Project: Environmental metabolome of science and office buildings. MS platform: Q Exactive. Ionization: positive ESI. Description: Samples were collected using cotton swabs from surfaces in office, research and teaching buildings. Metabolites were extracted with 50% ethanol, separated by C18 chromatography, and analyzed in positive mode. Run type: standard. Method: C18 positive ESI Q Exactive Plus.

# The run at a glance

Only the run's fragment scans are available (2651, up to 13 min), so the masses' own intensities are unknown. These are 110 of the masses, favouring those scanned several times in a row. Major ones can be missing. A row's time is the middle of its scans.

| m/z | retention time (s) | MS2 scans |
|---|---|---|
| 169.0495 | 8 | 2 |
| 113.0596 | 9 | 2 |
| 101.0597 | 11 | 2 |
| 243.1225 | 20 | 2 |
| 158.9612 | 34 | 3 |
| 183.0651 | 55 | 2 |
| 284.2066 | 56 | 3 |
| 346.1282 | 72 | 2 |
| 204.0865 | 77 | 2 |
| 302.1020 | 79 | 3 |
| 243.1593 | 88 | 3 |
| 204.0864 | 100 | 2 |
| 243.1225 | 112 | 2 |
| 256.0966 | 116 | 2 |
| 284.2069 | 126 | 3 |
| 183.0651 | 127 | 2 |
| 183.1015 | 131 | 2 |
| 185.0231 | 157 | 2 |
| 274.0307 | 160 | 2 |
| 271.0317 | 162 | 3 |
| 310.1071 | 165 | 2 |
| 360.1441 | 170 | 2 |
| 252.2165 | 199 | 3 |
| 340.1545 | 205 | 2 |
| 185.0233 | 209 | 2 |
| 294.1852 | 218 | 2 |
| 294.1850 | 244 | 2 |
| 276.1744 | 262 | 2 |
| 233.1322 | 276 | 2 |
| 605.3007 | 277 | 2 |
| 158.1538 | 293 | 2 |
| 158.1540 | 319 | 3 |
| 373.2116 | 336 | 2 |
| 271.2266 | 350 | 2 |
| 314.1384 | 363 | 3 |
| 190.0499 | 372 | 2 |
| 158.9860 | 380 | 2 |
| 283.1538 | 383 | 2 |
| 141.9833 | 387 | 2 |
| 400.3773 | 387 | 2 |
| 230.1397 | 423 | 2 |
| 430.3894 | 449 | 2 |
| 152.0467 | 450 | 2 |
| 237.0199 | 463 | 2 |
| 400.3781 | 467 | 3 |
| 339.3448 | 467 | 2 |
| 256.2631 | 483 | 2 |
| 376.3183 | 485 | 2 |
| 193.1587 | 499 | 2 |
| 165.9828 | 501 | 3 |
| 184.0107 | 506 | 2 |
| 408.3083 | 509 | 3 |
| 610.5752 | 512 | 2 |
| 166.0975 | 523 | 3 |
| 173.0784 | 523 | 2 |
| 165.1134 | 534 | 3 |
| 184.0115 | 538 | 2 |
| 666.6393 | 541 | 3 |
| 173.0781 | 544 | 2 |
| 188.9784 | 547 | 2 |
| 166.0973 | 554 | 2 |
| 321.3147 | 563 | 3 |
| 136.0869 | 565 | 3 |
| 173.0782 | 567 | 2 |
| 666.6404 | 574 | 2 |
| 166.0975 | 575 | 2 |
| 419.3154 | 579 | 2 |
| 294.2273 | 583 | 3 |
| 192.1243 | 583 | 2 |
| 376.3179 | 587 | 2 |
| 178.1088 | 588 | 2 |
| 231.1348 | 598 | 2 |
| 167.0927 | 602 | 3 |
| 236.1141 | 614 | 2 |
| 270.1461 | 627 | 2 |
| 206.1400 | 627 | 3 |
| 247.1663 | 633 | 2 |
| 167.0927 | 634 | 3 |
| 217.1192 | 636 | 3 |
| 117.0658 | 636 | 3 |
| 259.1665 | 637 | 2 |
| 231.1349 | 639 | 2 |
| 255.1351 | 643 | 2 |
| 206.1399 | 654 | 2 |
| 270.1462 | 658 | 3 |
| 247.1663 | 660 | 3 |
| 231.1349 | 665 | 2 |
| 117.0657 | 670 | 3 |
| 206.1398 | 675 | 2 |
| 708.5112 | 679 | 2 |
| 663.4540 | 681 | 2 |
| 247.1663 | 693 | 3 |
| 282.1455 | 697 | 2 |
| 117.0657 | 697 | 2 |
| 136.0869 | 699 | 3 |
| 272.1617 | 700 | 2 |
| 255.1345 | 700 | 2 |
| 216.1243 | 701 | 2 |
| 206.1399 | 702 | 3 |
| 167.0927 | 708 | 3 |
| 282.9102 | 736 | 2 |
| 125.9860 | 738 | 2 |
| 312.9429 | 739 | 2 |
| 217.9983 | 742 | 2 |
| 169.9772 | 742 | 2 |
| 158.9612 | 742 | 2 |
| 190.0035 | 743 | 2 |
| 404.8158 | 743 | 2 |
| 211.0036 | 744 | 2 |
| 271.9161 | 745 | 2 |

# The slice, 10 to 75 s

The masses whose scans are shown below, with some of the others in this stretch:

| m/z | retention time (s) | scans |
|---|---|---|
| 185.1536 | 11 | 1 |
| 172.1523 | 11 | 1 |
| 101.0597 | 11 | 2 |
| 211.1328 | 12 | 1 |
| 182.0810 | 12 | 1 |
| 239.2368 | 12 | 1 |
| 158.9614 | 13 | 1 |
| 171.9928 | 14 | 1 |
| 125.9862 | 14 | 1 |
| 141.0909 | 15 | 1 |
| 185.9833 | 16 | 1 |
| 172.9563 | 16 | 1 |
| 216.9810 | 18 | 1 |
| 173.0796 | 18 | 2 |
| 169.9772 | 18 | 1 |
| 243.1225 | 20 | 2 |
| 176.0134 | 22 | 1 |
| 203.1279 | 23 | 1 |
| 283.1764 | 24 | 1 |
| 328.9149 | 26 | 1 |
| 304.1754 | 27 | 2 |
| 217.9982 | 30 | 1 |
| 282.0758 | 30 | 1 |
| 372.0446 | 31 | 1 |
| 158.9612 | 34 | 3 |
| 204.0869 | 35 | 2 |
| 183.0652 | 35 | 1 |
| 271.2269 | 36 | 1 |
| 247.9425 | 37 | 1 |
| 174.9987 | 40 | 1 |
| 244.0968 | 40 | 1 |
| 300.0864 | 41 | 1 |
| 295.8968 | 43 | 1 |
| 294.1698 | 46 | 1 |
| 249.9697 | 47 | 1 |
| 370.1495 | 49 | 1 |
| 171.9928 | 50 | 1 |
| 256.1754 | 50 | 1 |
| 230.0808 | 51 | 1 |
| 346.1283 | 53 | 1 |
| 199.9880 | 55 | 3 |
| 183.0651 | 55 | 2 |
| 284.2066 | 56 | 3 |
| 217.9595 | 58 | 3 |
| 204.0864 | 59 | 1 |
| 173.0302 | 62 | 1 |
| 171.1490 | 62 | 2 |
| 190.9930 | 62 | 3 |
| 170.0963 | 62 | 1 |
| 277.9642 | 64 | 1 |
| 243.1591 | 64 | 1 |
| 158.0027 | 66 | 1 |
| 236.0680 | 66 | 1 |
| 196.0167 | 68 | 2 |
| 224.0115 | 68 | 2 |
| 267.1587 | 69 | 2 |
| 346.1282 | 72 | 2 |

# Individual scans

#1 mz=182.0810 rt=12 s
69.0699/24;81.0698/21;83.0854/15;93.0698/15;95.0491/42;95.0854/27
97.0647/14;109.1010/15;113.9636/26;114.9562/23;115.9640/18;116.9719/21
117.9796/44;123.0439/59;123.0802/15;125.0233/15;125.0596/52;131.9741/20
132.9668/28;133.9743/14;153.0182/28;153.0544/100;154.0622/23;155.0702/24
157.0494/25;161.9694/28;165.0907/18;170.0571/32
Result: Fragment formulas: 153.0544 C8H9O3+, 125.0596 C7H9O2+, 123.0439 C7H7O2+. Composition C9H12NO3+; not identified further.

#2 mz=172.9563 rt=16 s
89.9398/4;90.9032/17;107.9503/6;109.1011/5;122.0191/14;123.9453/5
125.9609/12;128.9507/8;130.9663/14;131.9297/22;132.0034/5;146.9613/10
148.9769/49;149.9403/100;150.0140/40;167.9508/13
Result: Reads as inorganic or metal-containing ion.

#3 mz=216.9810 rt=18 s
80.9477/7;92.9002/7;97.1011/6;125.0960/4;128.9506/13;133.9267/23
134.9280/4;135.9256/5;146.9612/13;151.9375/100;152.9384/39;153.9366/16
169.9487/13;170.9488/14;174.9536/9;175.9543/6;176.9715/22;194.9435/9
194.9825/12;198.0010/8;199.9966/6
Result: Reads as inorganic or metal-containing ion.

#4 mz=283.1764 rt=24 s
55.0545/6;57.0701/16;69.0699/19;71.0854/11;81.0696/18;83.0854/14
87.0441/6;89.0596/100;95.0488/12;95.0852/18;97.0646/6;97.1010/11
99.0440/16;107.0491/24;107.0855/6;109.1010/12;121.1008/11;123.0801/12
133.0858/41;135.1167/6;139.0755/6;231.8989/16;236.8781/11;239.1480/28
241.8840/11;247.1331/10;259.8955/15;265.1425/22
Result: Best ion formula, uncertain: C13H23N4O3+. The call may need more than this one scan.

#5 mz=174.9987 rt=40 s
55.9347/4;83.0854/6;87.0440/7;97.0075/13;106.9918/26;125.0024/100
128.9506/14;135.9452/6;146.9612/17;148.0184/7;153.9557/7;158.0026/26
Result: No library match. No confident formula.

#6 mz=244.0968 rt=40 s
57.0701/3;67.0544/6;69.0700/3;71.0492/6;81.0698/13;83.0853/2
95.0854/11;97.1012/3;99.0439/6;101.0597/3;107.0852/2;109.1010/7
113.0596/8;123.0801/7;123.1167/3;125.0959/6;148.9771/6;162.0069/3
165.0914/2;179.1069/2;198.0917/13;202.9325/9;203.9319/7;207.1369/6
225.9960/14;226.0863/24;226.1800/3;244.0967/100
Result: Assigned product ions: 226.0863 C14H12NO2+, 81.0698 C6H9+. Composition C14H14NO3+; not identified further.

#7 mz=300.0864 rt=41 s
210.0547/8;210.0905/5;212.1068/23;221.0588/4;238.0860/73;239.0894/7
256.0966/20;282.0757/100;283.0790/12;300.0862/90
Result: Peaks explained: 282.0757 C16H12NO4+, 238.0860 C15H12NO2+. Likely formula C16H13NO5 ([M+H]+, ion C16H14NO5+).

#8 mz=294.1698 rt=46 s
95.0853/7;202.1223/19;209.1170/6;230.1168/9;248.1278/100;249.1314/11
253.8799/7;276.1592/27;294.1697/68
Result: Fragments: 276.1592 C16H22NO3+, 248.1278 C14H18NO3+. Composition C16H24NO4+; not identified further.

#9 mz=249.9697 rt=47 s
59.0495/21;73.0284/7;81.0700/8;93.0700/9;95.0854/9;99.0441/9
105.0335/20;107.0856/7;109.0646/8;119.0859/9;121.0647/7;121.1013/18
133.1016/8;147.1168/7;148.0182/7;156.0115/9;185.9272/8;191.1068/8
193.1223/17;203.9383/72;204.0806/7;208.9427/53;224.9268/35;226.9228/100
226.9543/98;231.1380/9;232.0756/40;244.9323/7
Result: Reads as inorganic or metal-containing ion.

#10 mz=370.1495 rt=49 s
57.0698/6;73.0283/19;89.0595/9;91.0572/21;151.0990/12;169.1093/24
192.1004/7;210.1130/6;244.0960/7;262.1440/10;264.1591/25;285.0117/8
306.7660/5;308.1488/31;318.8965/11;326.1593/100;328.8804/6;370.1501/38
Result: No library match. Tentative formulas, best first: C17H24NO8+ 0.85. Under C17H24NO8+: assigned product ions: 326.1593 C16H24NO6+, 308.1488 C16H22NO5+, 264.1591 C15H22NO3+. Mass differences fit CO2 to 326.1593.

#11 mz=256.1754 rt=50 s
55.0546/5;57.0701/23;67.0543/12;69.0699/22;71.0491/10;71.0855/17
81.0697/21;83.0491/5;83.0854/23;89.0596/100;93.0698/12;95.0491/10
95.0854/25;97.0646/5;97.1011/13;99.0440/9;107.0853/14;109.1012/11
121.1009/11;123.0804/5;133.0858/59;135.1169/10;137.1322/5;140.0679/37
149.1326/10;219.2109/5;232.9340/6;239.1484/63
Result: Fragments: 239.1484 C10H23O6+, 133.0858 C6H13O3+, 95.0854 C7H11+, 89.0596 C4H9O2+. Likely formula C10H22O6 ([M+NH4]+, ion C10H26NO6+).
Possible structures for C10H22O6 [M+NH4]+ (probability):
- pentaethylene glycol, OCCOCCOCCOCCOCCO, p=10%
- none of these, p=90%

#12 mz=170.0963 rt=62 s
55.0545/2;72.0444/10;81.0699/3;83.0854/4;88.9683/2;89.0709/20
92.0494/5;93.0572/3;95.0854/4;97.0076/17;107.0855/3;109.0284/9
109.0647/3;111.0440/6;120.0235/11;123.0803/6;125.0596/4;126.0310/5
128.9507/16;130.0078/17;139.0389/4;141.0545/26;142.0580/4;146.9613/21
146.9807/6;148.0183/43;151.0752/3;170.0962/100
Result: Best ion formula, uncertain: C12H12N+. The call may need more than this one scan. Much of the strong signal is not assigned to this ion.

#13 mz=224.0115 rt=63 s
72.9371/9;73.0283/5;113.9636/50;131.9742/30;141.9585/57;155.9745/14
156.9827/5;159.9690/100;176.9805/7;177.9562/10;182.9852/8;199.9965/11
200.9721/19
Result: Reads as inorganic or metal-containing ion.

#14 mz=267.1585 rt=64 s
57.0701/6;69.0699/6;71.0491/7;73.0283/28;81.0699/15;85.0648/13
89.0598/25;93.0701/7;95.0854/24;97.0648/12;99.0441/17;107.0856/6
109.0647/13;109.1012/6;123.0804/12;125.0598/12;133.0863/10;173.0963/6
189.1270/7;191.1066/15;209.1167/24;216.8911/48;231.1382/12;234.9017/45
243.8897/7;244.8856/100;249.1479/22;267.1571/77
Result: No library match. No confident formula. Mass differences fit H2O to 249.1479, 2 H2O to 231.1382. Small ions: 99.0441 C5H7O2+, 95.0854 C7H11+, 89.0598 C4H9O2+, 81.0699 C6H9+, 73.0283 C3H5O2+. Often a marker: 89.0598 (polyethylene glycol unit); isomers are possible.

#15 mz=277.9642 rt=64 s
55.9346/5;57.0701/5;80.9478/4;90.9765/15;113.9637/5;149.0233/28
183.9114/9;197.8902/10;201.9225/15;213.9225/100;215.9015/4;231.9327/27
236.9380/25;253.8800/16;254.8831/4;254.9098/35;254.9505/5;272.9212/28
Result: Reads as inorganic or metal-containing ion.

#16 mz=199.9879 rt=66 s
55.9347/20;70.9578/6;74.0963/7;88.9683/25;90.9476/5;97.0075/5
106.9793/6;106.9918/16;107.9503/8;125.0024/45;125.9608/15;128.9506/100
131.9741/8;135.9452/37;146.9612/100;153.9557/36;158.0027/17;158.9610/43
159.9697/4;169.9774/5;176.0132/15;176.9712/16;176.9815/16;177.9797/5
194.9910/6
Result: Reads as iron adduct ion (FeC5H8N2O3+).

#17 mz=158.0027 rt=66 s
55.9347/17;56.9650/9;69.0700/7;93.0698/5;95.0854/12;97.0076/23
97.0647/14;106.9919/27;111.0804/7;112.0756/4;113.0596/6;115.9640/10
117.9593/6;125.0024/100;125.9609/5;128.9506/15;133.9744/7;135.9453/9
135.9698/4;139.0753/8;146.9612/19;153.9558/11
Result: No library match. No confident formula.

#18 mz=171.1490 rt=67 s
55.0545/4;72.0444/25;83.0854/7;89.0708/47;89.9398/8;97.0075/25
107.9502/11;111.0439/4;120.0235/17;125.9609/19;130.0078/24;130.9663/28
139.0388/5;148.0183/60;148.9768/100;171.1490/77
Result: Peaks explained: 89.0708 C3H9N2O+, 83.0854 C6H11+, 72.0444 C3H6NO+, 55.0545 C4H7+. Best ion formula, uncertain: C9H19N2O+. Much of the strong signal is not assigned to this ion.

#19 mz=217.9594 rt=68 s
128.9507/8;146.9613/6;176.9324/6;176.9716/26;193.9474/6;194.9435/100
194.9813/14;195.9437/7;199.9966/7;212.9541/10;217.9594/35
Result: Reads as inorganic or metal-containing ion.

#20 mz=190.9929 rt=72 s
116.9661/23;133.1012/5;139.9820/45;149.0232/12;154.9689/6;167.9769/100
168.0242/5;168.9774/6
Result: Reads as inorganic or metal-containing ion.

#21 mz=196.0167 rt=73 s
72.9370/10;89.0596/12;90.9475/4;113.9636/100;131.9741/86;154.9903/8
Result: Reads as inorganic or metal-containing ion.

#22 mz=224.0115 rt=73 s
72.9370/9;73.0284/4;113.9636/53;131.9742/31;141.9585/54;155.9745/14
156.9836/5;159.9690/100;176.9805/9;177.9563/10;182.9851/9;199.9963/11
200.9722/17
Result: Reads as inorganic or metal-containing ion.

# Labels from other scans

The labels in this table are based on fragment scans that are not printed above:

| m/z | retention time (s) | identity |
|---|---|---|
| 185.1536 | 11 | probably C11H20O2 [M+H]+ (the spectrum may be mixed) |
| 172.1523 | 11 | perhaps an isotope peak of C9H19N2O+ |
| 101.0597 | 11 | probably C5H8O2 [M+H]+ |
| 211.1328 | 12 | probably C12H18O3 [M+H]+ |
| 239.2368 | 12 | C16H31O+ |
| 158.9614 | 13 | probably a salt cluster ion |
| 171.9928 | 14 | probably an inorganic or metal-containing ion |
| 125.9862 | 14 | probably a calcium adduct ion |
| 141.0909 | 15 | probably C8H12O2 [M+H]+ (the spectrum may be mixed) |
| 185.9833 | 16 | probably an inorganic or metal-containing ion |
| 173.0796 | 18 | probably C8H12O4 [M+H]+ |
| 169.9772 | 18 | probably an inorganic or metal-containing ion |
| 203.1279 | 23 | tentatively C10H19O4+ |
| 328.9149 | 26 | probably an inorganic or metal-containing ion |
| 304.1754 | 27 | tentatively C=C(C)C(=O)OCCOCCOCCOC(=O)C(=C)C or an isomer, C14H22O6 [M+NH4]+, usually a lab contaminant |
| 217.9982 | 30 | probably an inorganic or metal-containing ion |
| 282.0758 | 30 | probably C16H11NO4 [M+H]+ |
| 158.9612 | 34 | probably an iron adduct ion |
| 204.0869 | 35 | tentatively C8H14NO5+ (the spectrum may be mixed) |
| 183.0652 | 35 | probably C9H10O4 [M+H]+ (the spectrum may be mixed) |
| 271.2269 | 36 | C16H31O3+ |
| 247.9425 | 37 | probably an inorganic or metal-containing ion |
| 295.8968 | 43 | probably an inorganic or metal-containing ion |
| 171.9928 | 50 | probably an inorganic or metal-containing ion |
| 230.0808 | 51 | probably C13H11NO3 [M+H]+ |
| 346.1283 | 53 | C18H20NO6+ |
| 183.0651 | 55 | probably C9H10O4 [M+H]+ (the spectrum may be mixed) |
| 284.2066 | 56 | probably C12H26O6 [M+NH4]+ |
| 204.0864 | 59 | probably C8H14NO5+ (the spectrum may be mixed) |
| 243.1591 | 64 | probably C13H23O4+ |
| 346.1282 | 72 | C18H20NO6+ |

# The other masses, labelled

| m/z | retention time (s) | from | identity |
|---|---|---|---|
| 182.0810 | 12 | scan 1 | C9H12NO3+ |
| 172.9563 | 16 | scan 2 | probably an inorganic or metal-containing ion |
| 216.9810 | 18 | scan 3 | probably an inorganic or metal-containing ion |
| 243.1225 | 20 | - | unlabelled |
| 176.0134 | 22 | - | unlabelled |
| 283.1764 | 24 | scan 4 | tentatively C13H23N4O3+ |
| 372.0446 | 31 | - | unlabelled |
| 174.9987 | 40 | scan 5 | unlabelled |
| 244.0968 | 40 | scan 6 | C14H14NO3+ |
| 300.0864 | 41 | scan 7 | probably C16H13NO5 [M+H]+ |
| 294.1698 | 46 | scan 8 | C16H24NO4+ |
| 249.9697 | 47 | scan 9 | probably an inorganic or metal-containing ion |
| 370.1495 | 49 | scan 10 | unlabelled |
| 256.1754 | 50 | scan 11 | probably C10H22O6 [M+NH4]+ |
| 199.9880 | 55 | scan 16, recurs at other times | probably an iron adduct ion (perhaps background, or a peak's tail) |
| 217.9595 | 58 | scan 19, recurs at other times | probably an inorganic or metal-containing ion (perhaps background, or a peak's tail) |
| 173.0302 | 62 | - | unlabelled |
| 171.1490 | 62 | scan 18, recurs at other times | tentatively C9H19N2O+ (the spectrum may be mixed) (perhaps background, or a peak's tail) |
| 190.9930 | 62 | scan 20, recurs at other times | probably an inorganic or metal-containing ion (perhaps background, or a peak's tail) |
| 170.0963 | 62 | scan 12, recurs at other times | tentatively C12H12N+ (the spectrum may be mixed) (perhaps background, or a peak's tail) |
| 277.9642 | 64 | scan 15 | probably an inorganic or metal-containing ion |
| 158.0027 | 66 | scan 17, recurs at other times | unlabelled (perhaps background, or a peak's tail) |
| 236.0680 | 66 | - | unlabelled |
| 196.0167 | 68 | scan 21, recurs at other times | probably an inorganic or metal-containing ion (perhaps background, or a peak's tail) |
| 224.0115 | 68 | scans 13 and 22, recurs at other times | probably an inorganic or metal-containing ion (perhaps background, or a peak's tail) |
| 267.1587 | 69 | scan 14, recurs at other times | unlabelled (perhaps background, or a peak's tail) |